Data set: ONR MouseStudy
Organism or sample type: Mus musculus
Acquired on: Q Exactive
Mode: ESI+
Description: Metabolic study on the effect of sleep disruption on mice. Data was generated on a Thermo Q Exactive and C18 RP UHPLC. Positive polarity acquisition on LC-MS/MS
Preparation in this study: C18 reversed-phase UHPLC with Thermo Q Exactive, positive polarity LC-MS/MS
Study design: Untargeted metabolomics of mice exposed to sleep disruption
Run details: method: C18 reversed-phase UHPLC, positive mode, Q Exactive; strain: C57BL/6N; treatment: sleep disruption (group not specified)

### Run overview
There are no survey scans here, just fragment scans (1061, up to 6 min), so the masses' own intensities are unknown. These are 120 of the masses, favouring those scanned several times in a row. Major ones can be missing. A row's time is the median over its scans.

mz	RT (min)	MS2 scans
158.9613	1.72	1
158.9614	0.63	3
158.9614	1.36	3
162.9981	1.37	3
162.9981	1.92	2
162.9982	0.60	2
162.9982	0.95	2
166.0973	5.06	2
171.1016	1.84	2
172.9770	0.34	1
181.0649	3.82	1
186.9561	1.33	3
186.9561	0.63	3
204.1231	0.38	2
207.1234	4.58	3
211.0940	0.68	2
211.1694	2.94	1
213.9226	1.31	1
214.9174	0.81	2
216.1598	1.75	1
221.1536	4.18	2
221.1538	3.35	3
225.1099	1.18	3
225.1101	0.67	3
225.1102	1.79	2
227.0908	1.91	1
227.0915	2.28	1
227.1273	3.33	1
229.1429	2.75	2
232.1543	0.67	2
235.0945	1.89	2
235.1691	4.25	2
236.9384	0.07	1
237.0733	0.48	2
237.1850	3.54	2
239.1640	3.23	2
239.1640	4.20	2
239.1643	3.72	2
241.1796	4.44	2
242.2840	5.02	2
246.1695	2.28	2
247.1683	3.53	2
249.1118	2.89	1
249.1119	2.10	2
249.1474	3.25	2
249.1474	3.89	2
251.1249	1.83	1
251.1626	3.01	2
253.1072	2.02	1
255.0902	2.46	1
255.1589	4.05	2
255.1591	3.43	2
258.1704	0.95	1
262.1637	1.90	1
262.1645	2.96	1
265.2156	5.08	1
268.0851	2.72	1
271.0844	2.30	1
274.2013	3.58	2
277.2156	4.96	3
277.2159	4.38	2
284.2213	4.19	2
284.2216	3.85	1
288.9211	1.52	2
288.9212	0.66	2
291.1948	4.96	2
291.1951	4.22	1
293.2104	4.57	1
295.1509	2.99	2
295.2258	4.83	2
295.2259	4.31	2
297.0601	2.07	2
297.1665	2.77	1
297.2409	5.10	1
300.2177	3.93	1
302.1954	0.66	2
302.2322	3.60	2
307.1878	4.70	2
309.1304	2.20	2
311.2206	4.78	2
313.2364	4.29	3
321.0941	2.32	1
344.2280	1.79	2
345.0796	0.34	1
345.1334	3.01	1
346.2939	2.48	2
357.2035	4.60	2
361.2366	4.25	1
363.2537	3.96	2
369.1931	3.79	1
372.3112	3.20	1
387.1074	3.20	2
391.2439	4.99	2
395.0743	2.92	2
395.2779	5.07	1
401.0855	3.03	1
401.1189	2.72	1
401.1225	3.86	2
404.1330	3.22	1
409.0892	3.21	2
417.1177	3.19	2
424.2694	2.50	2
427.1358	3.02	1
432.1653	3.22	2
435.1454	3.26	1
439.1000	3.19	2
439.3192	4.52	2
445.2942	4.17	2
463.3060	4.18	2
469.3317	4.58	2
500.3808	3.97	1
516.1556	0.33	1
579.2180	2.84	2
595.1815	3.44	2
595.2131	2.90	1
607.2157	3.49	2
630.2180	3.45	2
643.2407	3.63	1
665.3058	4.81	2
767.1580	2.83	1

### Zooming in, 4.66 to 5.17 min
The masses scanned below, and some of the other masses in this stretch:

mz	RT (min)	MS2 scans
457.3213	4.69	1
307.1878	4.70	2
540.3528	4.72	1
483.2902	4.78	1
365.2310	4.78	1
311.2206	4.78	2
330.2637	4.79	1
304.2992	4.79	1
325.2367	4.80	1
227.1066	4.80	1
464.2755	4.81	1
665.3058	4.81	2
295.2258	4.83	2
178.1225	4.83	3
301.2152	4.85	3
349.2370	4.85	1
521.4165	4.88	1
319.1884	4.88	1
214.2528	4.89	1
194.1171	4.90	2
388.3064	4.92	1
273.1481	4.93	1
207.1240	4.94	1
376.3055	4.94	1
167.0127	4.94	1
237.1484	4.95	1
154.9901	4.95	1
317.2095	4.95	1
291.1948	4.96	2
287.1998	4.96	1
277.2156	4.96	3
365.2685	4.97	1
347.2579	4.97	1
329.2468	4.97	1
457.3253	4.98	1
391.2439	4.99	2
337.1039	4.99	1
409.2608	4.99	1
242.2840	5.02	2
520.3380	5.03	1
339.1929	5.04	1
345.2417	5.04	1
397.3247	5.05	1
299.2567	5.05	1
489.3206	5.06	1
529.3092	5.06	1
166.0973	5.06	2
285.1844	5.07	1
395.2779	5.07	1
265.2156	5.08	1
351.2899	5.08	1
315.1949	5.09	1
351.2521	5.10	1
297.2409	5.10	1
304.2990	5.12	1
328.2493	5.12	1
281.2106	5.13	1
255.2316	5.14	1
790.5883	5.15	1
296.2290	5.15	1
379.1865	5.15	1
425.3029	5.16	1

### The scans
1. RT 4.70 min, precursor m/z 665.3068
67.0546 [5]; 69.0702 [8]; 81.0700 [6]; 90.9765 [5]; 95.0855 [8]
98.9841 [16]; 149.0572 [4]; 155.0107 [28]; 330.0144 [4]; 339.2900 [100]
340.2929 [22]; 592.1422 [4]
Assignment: Low-mass fragments fit 95.0855 C7H11+, 81.0700 C6H9+, 69.0702 C5H9+.

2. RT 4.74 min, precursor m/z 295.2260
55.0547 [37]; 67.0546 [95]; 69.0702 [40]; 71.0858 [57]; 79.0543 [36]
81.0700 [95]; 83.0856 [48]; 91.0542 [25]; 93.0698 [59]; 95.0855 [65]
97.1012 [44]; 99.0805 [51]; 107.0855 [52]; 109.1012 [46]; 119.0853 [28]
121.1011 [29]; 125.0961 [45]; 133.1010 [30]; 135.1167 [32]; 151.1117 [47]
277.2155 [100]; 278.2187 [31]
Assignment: The ion is C18H31O3+. (p = 1.00).
Peak formulas, by exact mass:
  m/z 277.2155 C18H29O2+ loss of H2O
  m/z 151.1117 C10H15O+
  m/z 135.1167 C10H15+
  m/z 133.1010 C10H13+
  m/z 125.0961 C8H13O+
  m/z 121.1011 C9H13+
  m/z 119.0853 C9H11+
  m/z 109.1012 C8H13+
  m/z 107.0855 C8H11+
  m/z 99.0805 C6H11O+
  m/z 97.1012 C7H13+
  m/z 95.0855 C7H11+
  m/z 93.0698 C7H9+
  m/z 91.0542 C7H7+
  m/z 83.0856 C6H11+
  m/z 81.0700 C6H9+
  m/z 79.0543 C6H7+
  m/z 71.0858 C5H11+
  m/z 69.0702 C5H9+
  m/z 67.0546 C5H7+
  m/z 55.0547 C4H7+

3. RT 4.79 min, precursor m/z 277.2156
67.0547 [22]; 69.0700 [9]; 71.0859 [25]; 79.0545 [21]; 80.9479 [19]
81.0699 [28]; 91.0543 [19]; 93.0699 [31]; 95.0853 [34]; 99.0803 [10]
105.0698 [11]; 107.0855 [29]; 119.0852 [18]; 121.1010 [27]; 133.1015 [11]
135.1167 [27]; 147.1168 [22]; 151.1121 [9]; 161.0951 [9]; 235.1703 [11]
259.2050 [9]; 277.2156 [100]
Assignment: The ion is C18H29O2+. (p = 1.00).
Peak formulas, by exact mass:
  m/z 277.2156 C18H29O2+ precursor
  m/z 259.2050 C18H27O+ loss of H2O
  m/z 235.1703 C15H23O2+ loss of C3H6
  m/z 161.0951 C11H13O+
  m/z 151.1121 C10H15O+
  m/z 147.1168 C11H15+
  m/z 135.1167 C10H15+
  m/z 133.1015 C10H13+
  m/z 121.1010 C9H13+
  m/z 119.0852 C9H11+
  m/z 107.0855 C8H11+
  m/z 105.0698 C8H9+
  m/z 99.0803 C6H11O+
  m/z 95.0853 C7H11+
  m/z 93.0699 C7H9+
  m/z 91.0543 C7H7+
  m/z 81.0699 C6H9+
  m/z 79.0545 C6H7+
  m/z 71.0859 C5H11+
  m/z 69.0700 C5H9+
  m/z 67.0547 C5H7+

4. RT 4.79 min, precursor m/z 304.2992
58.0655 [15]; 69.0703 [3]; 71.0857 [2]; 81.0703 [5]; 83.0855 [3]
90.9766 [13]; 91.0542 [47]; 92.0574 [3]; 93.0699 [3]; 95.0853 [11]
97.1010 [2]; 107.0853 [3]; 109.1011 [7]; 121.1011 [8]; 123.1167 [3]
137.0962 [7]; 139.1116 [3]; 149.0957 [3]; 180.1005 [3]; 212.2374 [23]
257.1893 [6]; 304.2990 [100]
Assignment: [M]+ of C21H38N; probably Benzododecinium, CCCCCCCCCCCC[N+](C)(C)Cc1ccccc1 or a near isomer. (p = 0.89). Class: Benzene and substituted derivatives. This scan alone may not settle the call.
Peak formulas, by exact mass:
  m/z 304.2990 C21H38N+ precursor
  m/z 212.2374 C14H30N+ loss of C7H8
  m/z 123.1167 C9H15+
  m/z 121.1011 C9H13+
  m/z 109.1011 C8H13+
  m/z 107.0853 C8H11+
  m/z 97.1010 C7H13+
  m/z 95.0853 C7H11+
  m/z 93.0699 C7H9+
  m/z 91.0542 C7H7+
  m/z 83.0855 C6H11+
  m/z 81.0703 C6H9+
  m/z 71.0857 C5H11+
  m/z 69.0703 C5H9+
  m/z 58.0655 C3H8N+

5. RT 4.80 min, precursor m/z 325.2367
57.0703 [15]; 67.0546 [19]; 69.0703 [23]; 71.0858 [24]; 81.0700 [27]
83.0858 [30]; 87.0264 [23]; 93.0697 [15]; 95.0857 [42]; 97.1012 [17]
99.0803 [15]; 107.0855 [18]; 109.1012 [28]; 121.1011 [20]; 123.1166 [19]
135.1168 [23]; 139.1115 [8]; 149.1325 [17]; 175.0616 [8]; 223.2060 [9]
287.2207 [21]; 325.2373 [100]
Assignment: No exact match. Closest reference: MG 16:1 ([M+H-H2O]+ 311.2581), shifted by +13.9793 (+O -H2). That gives C19H33O4+. The formula is firmer than the structure.
Peak formulas, by exact mass:
  m/z 325.2373 C19H33O4+ precursor
  m/z 149.1325 C11H17+
  m/z 139.1115 C9H15O+
  m/z 135.1168 C10H15+
  m/z 123.1166 C9H15+
  m/z 121.1011 C9H13+
  m/z 109.1012 C8H13+
  m/z 107.0855 C8H11+
  m/z 99.0803 C6H11O+
  m/z 97.1012 C7H13+
  m/z 95.0857 C7H11+
  m/z 93.0697 C7H9+
  m/z 83.0858 C6H11+
  m/z 81.0700 C6H9+
  m/z 71.0858 C5H11+
  m/z 69.0703 C5H9+
  m/z 67.0546 C5H7+
  m/z 57.0703 C4H9+

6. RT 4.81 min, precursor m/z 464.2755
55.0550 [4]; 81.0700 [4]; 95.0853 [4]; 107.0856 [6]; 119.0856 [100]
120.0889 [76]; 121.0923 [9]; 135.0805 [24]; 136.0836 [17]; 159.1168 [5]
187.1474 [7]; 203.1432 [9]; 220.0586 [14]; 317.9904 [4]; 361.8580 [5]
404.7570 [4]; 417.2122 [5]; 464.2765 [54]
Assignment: Low-mass fragments fit 159.1168 C12H15+, 119.0856 C9H11+, 107.0856 C8H11+.

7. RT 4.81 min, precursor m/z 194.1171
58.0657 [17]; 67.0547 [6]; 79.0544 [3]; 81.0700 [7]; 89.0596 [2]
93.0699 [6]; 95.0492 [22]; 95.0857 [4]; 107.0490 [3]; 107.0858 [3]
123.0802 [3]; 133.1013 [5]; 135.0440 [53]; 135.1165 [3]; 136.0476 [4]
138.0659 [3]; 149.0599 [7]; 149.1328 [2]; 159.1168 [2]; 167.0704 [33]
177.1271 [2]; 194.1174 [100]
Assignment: The ion is C11H16NO2+. (p = 0.97).
Peak formulas, by exact mass:
  m/z 194.1174 C11H16NO2+ precursor
  m/z 149.0599 C9H9O2+ loss of C2H7N
  m/z 135.1165 C10H15+ loss of CHNO2
  m/z 135.0440 C8H7O2+ loss of C3H9N
  m/z 133.1013 C10H13+ loss of CH3NO2
  m/z 123.0802 C8H11O+ loss of C3H5NO
  m/z 107.0858 C8H11+ loss of C3H5NO2
  m/z 107.0490 C7H7O+ loss of C4H9NO
  m/z 95.0857 C7H11+ loss of C4H5NO2
  m/z 95.0492 C6H7O+ loss of C5H9NO
  m/z 93.0699 C7H9+
  m/z 81.0700 C6H9+
  m/z 79.0544 C6H7+
  m/z 67.0547 C5H7+
  m/z 58.0657 C3H8N+

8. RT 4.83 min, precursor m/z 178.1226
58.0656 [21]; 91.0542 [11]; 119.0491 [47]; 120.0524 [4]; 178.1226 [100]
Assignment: The ion is C11H16NO+. (p = 1.00).
Candidates for C11H16NO [M]+, with the chance of each:
  (3-formylphenyl)methyl-trimethylazanium, C[N+](C)(C)Cc1cccc(C=O)c1, p=34%
  (2-formylphenyl)methyl-trimethylazanium, C[N+](C)(C)Cc1ccccc1C=O, p=27%
  trimethyl(phenacyl)azanium, C[N+](C)(C)CC(=O)c1ccccc1, p=16%
  (4-formylphenyl)methyl-trimethylazanium, C[N+](C)(C)Cc1ccc(C=O)cc1, p=4%
  not listed, p=19%
Peak formulas, by exact mass:
  m/z 178.1226 C11H16NO+ precursor
  m/z 119.0491 C8H7O+ loss of C3H9N
  m/z 91.0542 C7H7+ loss of C4H9NO
  m/z 58.0656 C3H8N+

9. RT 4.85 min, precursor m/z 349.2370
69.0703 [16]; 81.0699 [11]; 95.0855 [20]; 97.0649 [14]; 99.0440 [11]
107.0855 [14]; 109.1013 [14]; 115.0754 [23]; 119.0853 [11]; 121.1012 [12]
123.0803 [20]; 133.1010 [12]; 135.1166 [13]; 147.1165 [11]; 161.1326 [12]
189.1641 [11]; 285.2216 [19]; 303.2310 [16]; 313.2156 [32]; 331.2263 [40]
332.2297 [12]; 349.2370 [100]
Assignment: Likely formula C21H32O4 ([M+H]+, ion C21H33O4+). (p = 0.70).
Candidates for C21H32O4 [M+H]+, with the chance of each:
  CC(=O)C1(O)CCC2C3CCC4CC(O)CCC4(C)C3C(=O)CC21C, p=40%
  not listed, p=60%
Peak formulas, by exact mass:
  m/z 349.2370 C21H33O4+ precursor
  m/z 331.2263 C21H31O3+ loss of H2O
  m/z 313.2156 C21H29O2+ loss of 2 H2O
  m/z 303.2310 C20H31O2+ loss of CH2O2
  m/z 285.2216 C20H29O+ loss of CH2O2 + H2O
  m/z 189.1641 C14H21+
  m/z 161.1326 C12H17+
  m/z 147.1165 C11H15+
  m/z 135.1166 C10H15+
  m/z 133.1010 C10H13+
  m/z 123.0803 C8H11O+
  m/z 121.1012 C9H13+
  m/z 119.0853 C9H11+
  m/z 115.0754 C6H11O2+
  m/z 109.1013 C8H13+
  m/z 107.0855 C8H11+
  m/z 99.0440 C5H7O2+
  m/z 97.0649 C6H9O+
  m/z 95.0855 C7H11+
  m/z 81.0699 C6H9+
  m/z 69.0703 C5H9+

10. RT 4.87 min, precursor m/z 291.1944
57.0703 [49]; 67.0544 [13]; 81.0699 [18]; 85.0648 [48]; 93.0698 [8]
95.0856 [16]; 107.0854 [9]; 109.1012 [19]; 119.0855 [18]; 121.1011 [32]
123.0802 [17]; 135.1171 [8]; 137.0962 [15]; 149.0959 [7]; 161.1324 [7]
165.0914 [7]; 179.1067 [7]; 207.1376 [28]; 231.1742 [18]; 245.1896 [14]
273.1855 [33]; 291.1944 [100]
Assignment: The ion is C18H27O3+. (p = 0.99).
Peak formulas, by exact mass:
  m/z 291.1944 C18H27O3+ precursor
  m/z 273.1855 C18H25O2+ loss of H2O
  m/z 245.1896 C17H25O+ loss of CH2O2
  m/z 231.1742 C16H23O+ loss of C2H4O2
  m/z 207.1376 C13H19O2+ loss of C5H8O
  m/z 179.1067 C11H15O2+
  m/z 165.0914 C10H13O2+
  m/z 161.1324 C12H17+
  m/z 149.0959 C10H13O+
  m/z 137.0962 C9H13O+
  m/z 135.1171 C10H15+
  m/z 123.0802 C8H11O+
  m/z 121.1011 C9H13+
  m/z 119.0855 C9H11+
  m/z 109.1012 C8H13+
  m/z 107.0854 C8H11+
  m/z 95.0856 C7H11+
  m/z 93.0698 C7H9+
  m/z 85.0648 C5H9O+
  m/z 81.0699 C6H9+
  m/z 67.0544 C5H7+
  m/z 57.0703 C4H9+

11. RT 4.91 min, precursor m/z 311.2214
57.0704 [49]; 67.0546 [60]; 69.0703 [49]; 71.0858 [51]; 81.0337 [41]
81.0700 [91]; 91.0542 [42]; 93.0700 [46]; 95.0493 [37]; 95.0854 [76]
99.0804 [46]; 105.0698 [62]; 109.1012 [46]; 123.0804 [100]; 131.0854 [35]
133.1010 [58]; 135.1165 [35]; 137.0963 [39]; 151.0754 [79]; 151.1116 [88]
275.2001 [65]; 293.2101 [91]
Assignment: The ion is C18H31O4+. (p = 1.00).
Peak formulas, by exact mass:
  m/z 293.2101 C18H29O3+ loss of H2O
  m/z 275.2001 C18H27O2+ loss of 2 H2O
  m/z 151.1116 C10H15O+
  m/z 151.0754 C9H11O2+
  m/z 137.0963 C9H13O+
  m/z 135.1165 C10H15+
  m/z 133.1010 C10H13+
  m/z 131.0854 C10H11+
  m/z 123.0804 C8H11O+
  m/z 109.1012 C8H13+
  m/z 105.0698 C8H9+
  m/z 99.0804 C6H11O+
  m/z 95.0854 C7H11+
  m/z 95.0493 C6H7O+
  m/z 93.0700 C7H9+
  m/z 91.0542 C7H7+
  m/z 81.0700 C6H9+
  m/z 81.0337 C5H5O+
  m/z 71.0858 C5H11+
  m/z 69.0703 C5H9+
  m/z 67.0546 C5H7+
  m/z 57.0704 C4H9+

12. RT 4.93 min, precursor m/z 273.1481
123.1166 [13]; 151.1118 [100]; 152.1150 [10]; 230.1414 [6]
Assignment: Likely formula C17H20O3 ([M+H]+, ion C17H21O3+). (p = 0.93).
Candidates for C17H20O3 [M+H]+, with the chance of each:
  (4,7,7-trimethyl-5-oxo-2-bicyclo[2.2.1]heptanyl) benzoate, CC12CC(OC(=O)c3ccccc3)C(CC1=O)C2(C)C, p=7%
  CC12CCC(C(OC(=O)c3ccccc3)C1=O)C2(C)C (in silico), p=6%
  CC12CCC(CC1=O)C2(C)COC(=O)c1ccccc1, p=5%
  CC1(C)C2CCC1(COC(=O)c1ccccc1)C(=O)C2, p=5%
  not listed, p=77%
Peak formulas, by exact mass:
  m/z 151.1118 C10H15O+
  m/z 123.1166 C9H15+

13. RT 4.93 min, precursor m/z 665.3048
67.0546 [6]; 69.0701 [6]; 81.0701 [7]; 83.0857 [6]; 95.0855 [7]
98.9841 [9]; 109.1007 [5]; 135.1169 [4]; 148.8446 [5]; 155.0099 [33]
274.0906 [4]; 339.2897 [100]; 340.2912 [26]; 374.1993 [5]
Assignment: Low-mass fragments fit 95.0855 C7H11+, 83.0857 C6H11+, 81.0701 C6H9+, 69.0701 C5H9+, 67.0546 C5H7+.

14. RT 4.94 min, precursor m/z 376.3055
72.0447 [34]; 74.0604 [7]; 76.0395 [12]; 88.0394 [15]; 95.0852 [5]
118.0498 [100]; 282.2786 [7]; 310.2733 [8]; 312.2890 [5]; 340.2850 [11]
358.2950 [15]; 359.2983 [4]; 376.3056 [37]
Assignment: Likely formula C20H41NO5 ([M+H]+, ion C20H42NO5+). (p = 1.00).
Candidates for C20H41NO5 [M+H]+, with the chance of each:
  CCCCCCCCCCCCCCC(O)C(O)C(CO)NCC(=O)O (in silico), p=19%
  not listed, p=81%
Peak formulas, by exact mass:
  m/z 376.3056 C20H42NO5+ precursor
  m/z 358.2950 C20H40NO4+ loss of H2O
  m/z 340.2850 C20H38NO3+ loss of 2 H2O
  m/z 312.2890 C19H38NO2+ loss of CH2O2 + H2O
  m/z 310.2733 C19H36NO2+
  m/z 282.2786 C18H36NO+ loss of C2H6O4
  m/z 118.0498 C4H8NO3+
  m/z 95.0852 C7H11+
  m/z 88.0394 C3H6NO2+
  m/z 76.0395 C2H6NO2+
  m/z 74.0604 C3H8NO+
  m/z 72.0447 C3H6NO+

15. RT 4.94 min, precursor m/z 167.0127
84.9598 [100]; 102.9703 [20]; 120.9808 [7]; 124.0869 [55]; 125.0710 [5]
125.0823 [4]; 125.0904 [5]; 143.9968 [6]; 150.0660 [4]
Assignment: Probably not a sample metabolite as such: calcium adduct ion, CaC5H7N2O2+. (p = 0.89)

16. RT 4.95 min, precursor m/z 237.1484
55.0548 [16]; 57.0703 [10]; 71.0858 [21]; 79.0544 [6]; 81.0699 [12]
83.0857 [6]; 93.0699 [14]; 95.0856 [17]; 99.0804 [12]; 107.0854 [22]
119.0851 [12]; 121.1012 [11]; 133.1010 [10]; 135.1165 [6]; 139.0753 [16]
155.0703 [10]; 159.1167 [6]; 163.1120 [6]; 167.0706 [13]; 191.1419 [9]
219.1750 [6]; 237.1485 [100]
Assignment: The ion is C14H21O3+. (p = 1.00).
Peak formulas, by exact mass:
  m/z 237.1485 C14H21O3+ precursor
  m/z 191.1419 C13H19O+ loss of CH2O2
  m/z 167.0706 C9H11O3+ loss of C5H10
  m/z 163.1120 C11H15O+ loss of C3H6O2
  m/z 159.1167 C12H15+ loss of C2H6O3
  m/z 155.0703 C8H11O3+ loss of C6H10
  m/z 139.0753 C8H11O2+ loss of C6H10O
  m/z 135.1165 C10H15+
  m/z 133.1010 C10H13+
  m/z 121.1012 C9H13+
  m/z 119.0851 C9H11+
  m/z 107.0854 C8H11+
  m/z 99.0804 C6H11O+
  m/z 95.0856 C7H11+
  m/z 93.0699 C7H9+
  m/z 83.0857 C6H11+
  m/z 81.0699 C6H9+
  m/z 79.0544 C6H7+
  m/z 71.0858 C5H11+
  m/z 57.0703 C4H9+
  m/z 55.0548 C4H7+

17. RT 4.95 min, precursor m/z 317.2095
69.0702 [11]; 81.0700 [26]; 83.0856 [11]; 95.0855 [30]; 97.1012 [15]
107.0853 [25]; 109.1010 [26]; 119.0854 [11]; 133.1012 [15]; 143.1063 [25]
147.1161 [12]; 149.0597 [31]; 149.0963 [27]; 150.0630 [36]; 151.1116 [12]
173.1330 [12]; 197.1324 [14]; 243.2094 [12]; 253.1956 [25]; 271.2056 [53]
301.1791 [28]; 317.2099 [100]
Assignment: The ion is C20H29O3+. (p = 0.90).
Peak formulas, by exact mass:
  m/z 317.2099 C20H29O3+ precursor
  m/z 301.1791 C19H25O3+ loss of CH4
  m/z 271.2056 C19H27O+ loss of CH2O2
  m/z 253.1956 C19H25+ loss of CH2O2 + H2O
  m/z 243.2094 C18H27+ loss of C2H2O3
  m/z 197.1324 C15H17+
  m/z 173.1330 C13H17+
  m/z 151.1116 C10H15O+
  m/z 149.0963 C10H13O+
  m/z 149.0597 C9H9O2+
  m/z 147.1161 C11H15+
  m/z 143.1063 C8H15O2+
  m/z 133.1012 C10H13+
  m/z 119.0854 C9H11+
  m/z 109.1010 C8H13+
  m/z 107.0853 C8H11+
  m/z 97.1012 C7H13+
  m/z 95.0855 C7H11+
  m/z 83.0856 C6H11+
  m/z 81.0700 C6H9+
  m/z 69.0702 C5H9+

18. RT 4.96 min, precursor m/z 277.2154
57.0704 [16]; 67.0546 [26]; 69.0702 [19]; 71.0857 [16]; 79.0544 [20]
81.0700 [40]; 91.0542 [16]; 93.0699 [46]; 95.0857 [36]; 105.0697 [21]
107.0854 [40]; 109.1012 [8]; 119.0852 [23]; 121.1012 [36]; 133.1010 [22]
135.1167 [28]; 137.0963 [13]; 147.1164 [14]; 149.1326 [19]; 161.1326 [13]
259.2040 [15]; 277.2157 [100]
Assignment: The ion is C18H29O2+. (p = 1.00).
Peak formulas, by exact mass:
  m/z 277.2157 C18H29O2+ precursor
  m/z 259.2040 C18H27O+ loss of H2O
  m/z 161.1326 C12H17+
  m/z 149.1326 C11H17+
  m/z 147.1164 C11H15+
  m/z 137.0963 C9H13O+
  m/z 135.1167 C10H15+
  m/z 133.1010 C10H13+
  m/z 121.1012 C9H13+
  m/z 119.0852 C9H11+
  m/z 109.1012 C8H13+
  m/z 107.0854 C8H11+
  m/z 105.0697 C8H9+
  m/z 95.0857 C7H11+
  m/z 93.0699 C7H9+
  m/z 91.0542 C7H7+
  m/z 81.0700 C6H9+
  m/z 79.0544 C6H7+
  m/z 71.0857 C5H11+
  m/z 69.0702 C5H9+
  m/z 67.0546 C5H7+
  m/z 57.0704 C4H9+

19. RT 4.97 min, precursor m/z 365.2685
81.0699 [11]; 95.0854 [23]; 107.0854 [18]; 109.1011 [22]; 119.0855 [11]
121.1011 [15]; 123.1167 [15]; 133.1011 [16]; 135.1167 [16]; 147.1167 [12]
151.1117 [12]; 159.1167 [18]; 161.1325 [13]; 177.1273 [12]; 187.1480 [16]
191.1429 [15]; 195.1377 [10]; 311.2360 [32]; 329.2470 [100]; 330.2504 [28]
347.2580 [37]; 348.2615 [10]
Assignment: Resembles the [M+H-H2O]+ spectrum of 1beta,3alpha,7alpha-Trihydroxy-5beta-cholan-24-oic Acid (CC(CCC(=O)O)C1CCC2C3C(O)CC4CC(O)CC(O)C4(C)C3CCC12C, m/z 391.2843); the precursor differs by -C2H2. Ion formula C22H37O4+. The formula is firmer than the structure.
Peak formulas, by exact mass:
  m/z 347.2580 C22H35O3+ loss of H2O
  m/z 329.2470 C22H33O2+ loss of 2 H2O
  m/z 311.2360 C22H31O+ loss of 3 H2O
  m/z 195.1377 C12H19O2+
  m/z 187.1480 C14H19+
  m/z 177.1273 C12H17O+
  m/z 161.1325 C12H17+
  m/z 159.1167 C12H15+
  m/z 151.1117 C10H15O+
  m/z 147.1167 C11H15+
  m/z 135.1167 C10H15+
  m/z 133.1011 C10H13+
  m/z 123.1167 C9H15+
  m/z 121.1011 C9H13+
  m/z 119.0855 C9H11+
  m/z 109.1011 C8H13+
  m/z 107.0854 C8H11+
  m/z 95.0854 C7H11+
  m/z 81.0699 C6H9+

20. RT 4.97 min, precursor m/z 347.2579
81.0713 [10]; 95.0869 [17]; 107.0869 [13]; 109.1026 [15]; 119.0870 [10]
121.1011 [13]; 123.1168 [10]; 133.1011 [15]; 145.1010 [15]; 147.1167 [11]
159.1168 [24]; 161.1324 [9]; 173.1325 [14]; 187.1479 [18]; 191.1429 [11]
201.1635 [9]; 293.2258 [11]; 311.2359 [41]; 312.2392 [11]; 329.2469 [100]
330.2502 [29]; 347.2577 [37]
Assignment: The ion is C22H35O3+. (p = 1.00).
Peak formulas, by exact mass:
  m/z 347.2577 C22H35O3+ precursor
  m/z 329.2469 C22H33O2+ loss of H2O
  m/z 311.2359 C22H31O+ loss of 2 H2O
  m/z 293.2258 C22H29+ loss of 3 H2O
  m/z 201.1635 C15H21+
  m/z 191.1429 C13H19O+
  m/z 187.1479 C14H19+
  m/z 173.1325 C13H17+
  m/z 161.1324 C12H17+
  m/z 159.1168 C12H15+
  m/z 147.1167 C11H15+
  m/z 145.1010 C11H13+
  m/z 133.1011 C10H13+
  m/z 123.1168 C9H15+
  m/z 121.1011 C9H13+

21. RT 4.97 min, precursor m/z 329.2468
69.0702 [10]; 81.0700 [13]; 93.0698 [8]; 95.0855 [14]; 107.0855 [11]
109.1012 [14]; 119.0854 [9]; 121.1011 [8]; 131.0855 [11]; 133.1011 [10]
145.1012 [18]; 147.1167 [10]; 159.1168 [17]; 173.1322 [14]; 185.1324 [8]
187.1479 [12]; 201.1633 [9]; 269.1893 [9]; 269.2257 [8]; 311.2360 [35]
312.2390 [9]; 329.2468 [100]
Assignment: The ion is C22H33O2+. (p = 1.00).
Peak formulas, by exact mass:
  m/z 329.2468 C22H33O2+ precursor
  m/z 311.2360 C22H31O+ loss of H2O
  m/z 269.2257 C20H29+ loss of C2H4O2
  m/z 269.1893 C19H25O+ loss of C3H8O
  m/z 201.1633 C15H21+
  m/z 187.1479 C14H19+
  m/z 185.1324 C14H17+
  m/z 173.1322 C13H17+
  m/z 159.1168 C12H15+
  m/z 147.1167 C11H15+
  m/z 145.1012 C11H13+
  m/z 133.1011 C10H13+
  m/z 131.0855 C10H11+
  m/z 121.1011 C9H13+
  m/z 119.0854 C9H11+
  m/z 109.1012 C8H13+
  m/z 107.0855 C8H11+
  m/z 95.0855 C7H11+
  m/z 93.0698 C7H9+
  m/z 81.0700 C6H9+
  m/z 69.0702 C5H9+

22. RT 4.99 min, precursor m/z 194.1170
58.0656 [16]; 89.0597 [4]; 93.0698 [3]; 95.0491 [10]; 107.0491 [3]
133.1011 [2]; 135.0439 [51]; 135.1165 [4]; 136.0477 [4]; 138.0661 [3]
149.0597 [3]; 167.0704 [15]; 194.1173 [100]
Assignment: The ion is C11H16NO2+. (p = 0.97).
Peak formulas, by exact mass:
  m/z 194.1173 C11H16NO2+ precursor
  m/z 149.0597 C9H9O2+ loss of C2H7N
  m/z 135.1165 C10H15+ loss of CHNO2
  m/z 135.0439 C8H7O2+ loss of C3H9N
  m/z 133.1011 C10H13+ loss of CH3NO2
  m/z 107.0491 C7H7O+ loss of C4H9NO
  m/z 95.0491 C6H7O+ loss of C5H9NO
  m/z 93.0698 C7H9+
  m/z 58.0656 C3H8N+

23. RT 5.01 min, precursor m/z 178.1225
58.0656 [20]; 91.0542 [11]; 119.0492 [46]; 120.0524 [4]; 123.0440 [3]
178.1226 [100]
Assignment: The ion is C11H16NO+. (p = 1.00).
Candidates for C11H16NO [M]+, with the chance of each:
  (3-formylphenyl)methyl-trimethylazanium, C[N+](C)(C)Cc1cccc(C=O)c1, p=34%
  (2-formylphenyl)methyl-trimethylazanium, C[N+](C)(C)Cc1ccccc1C=O, p=27%
  trimethyl(phenacyl)azanium, C[N+](C)(C)CC(=O)c1ccccc1, p=16%
  (4-formylphenyl)methyl-trimethylazanium, C[N+](C)(C)Cc1ccc(C=O)cc1, p=4%
  not listed, p=19%
Peak formulas, by exact mass:
  m/z 178.1226 C11H16NO+ precursor
  m/z 119.0492 C8H7O+ loss of C3H9N
  m/z 91.0542 C7H7+ loss of C4H9NO
  m/z 58.0656 C3H8N+

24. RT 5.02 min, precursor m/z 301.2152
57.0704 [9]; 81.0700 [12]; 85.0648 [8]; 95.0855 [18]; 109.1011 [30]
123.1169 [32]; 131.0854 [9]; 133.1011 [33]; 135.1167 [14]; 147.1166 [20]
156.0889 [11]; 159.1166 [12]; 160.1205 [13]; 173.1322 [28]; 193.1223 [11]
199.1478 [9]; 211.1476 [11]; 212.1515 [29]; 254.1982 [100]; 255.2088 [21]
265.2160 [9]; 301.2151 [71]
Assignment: The ion is C20H29O2+. (p = 0.99).
Peak formulas, by exact mass:
  m/z 301.2151 C20H29O2+ precursor
  m/z 211.1476 C16H19+ loss of C4H10O2
  m/z 199.1478 C15H19+
  m/z 193.1223 C12H17O2+
  m/z 173.1322 C13H17+
  m/z 159.1166 C12H15+
  m/z 147.1166 C11H15+
  m/z 135.1167 C10H15+
  m/z 133.1011 C10H13+
  m/z 131.0854 C10H11+
  m/z 123.1169 C9H15+
  m/z 109.1011 C8H13+
  m/z 95.0855 C7H11+
  m/z 85.0648 C5H9O+
  m/z 81.0700 C6H9+
  m/z 57.0704 C4H9+

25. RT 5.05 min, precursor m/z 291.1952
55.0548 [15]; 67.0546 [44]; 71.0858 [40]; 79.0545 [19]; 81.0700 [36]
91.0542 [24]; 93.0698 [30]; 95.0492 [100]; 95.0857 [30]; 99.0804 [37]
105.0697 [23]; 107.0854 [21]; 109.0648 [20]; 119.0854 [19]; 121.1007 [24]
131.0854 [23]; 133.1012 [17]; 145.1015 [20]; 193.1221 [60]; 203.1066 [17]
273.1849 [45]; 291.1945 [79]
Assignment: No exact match. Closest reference: FA 18:3;O2 ([M+H-H2O]+ 293.2111), shifted by -2.0157 (-H2). That gives C18H27O3+. Treat the relationship as a lead only.
Peak formulas, by exact mass:
  m/z 291.1945 C18H27O3+ precursor
  m/z 273.1849 C18H25O2+ loss of H2O
  m/z 203.1066 C13H15O2+ loss of C5H12O
  m/z 145.1015 C11H13+
  m/z 133.1012 C10H13+
  m/z 131.0854 C10H11+
  m/z 121.1007 C9H13+
  m/z 119.0854 C9H11+
  m/z 109.0648 C7H9O+
  m/z 107.0854 C8H11+
  m/z 105.0697 C8H9+
  m/z 99.0804 C6H11O+
  m/z 95.0857 C7H11+
  m/z 95.0492 C6H7O+
  m/z 93.0698 C7H9+
  m/z 91.0542 C7H7+
  m/z 81.0700 C6H9+
  m/z 79.0545 C6H7+
  m/z 71.0858 C5H11+
  m/z 67.0546 C5H7+
  m/z 55.0548 C4H7+

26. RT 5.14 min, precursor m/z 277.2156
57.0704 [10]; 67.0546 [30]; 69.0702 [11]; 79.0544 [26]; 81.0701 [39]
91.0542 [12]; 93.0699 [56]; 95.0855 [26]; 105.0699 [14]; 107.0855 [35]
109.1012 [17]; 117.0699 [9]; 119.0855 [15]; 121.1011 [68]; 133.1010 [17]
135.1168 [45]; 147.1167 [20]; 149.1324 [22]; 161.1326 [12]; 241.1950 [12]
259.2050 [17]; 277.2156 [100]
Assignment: The ion is C18H29O2+. (p = 1.00).
Peak formulas, by exact mass:
  m/z 277.2156 C18H29O2+ precursor
  m/z 259.2050 C18H27O+ loss of H2O
  m/z 241.1950 C18H25+ loss of 2 H2O
  m/z 161.1326 C12H17+
  m/z 149.1324 C11H17+
  m/z 147.1167 C11H15+
  m/z 135.1168 C10H15+
  m/z 133.1010 C10H13+
  m/z 121.1011 C9H13+
  m/z 119.0855 C9H11+
  m/z 117.0699 C9H9+
  m/z 109.1012 C8H13+
  m/z 107.0855 C8H11+
  m/z 105.0699 C8H9+
  m/z 95.0855 C7H11+
  m/z 93.0699 C7H9+
  m/z 91.0542 C7H7+
  m/z 81.0701 C6H9+
  m/z 79.0544 C6H7+
  m/z 69.0702 C5H9+
  m/z 67.0546 C5H7+
  m/z 57.0704 C4H9+

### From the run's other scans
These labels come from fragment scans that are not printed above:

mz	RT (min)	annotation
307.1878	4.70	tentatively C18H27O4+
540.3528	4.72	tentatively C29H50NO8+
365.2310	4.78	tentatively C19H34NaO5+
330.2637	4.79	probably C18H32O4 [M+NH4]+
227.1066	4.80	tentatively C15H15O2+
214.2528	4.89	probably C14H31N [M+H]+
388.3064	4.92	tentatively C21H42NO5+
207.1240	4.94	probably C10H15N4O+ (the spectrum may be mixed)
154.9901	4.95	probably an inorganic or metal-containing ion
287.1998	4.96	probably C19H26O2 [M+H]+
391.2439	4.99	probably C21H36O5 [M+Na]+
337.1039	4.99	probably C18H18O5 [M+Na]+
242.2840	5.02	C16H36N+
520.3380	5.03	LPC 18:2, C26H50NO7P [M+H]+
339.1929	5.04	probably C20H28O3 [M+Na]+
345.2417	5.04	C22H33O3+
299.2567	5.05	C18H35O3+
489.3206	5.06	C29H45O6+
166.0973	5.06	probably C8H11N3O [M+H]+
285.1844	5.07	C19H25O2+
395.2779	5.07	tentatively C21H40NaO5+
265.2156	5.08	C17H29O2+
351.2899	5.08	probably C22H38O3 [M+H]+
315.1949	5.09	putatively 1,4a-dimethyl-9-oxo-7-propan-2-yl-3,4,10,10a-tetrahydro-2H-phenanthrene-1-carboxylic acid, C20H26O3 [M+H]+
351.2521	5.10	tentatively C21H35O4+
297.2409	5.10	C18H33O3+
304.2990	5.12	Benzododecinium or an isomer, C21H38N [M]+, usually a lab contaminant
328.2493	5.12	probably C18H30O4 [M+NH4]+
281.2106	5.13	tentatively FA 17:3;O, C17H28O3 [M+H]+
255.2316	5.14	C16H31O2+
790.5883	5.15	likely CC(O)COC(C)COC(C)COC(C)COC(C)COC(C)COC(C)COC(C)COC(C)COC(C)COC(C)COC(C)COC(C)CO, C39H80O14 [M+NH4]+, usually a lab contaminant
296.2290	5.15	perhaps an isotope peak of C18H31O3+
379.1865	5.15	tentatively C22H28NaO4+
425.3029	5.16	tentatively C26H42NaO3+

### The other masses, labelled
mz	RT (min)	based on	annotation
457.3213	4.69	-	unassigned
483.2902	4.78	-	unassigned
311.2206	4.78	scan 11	C18H31O4+
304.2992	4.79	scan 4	likely Benzododecinium or an isomer, C21H38N [M]+, usually a lab contaminant
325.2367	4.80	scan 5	C19H33O4+
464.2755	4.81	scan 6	unassigned
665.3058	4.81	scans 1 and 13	unassigned
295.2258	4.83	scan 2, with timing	probably [M+H-H2O]+ of the molecule that gives 330.2637 (C18H32O4)
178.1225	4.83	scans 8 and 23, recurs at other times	C11H16NO+ (perhaps background, or a peak's tail)
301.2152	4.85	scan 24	C20H29O2+
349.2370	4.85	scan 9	probably C21H32O4 [M+H]+
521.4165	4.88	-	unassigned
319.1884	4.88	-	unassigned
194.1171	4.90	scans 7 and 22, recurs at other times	C11H16NO2+ (perhaps background, or a peak's tail)
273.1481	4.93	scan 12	probably C17H20O3 [M+H]+
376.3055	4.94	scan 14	probably C20H41NO5 [M+H]+
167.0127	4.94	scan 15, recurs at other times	probably a calcium adduct ion (perhaps background, or a peak's tail)
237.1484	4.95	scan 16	C14H21O3+
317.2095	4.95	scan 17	C20H29O3+
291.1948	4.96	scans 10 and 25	C18H27O3+
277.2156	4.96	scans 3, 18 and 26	C18H29O2+
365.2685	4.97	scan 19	C22H37O4+
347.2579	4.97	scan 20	C22H35O3+
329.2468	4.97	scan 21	C22H33O2+
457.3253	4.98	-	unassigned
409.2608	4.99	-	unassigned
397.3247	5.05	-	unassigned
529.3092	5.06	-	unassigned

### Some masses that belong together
- At 4.79 min, 2 masses probably come from one molecule, C18H32O4: 330.2637 [M+NH4]+ and 295.2258 [M+H-H2O]+.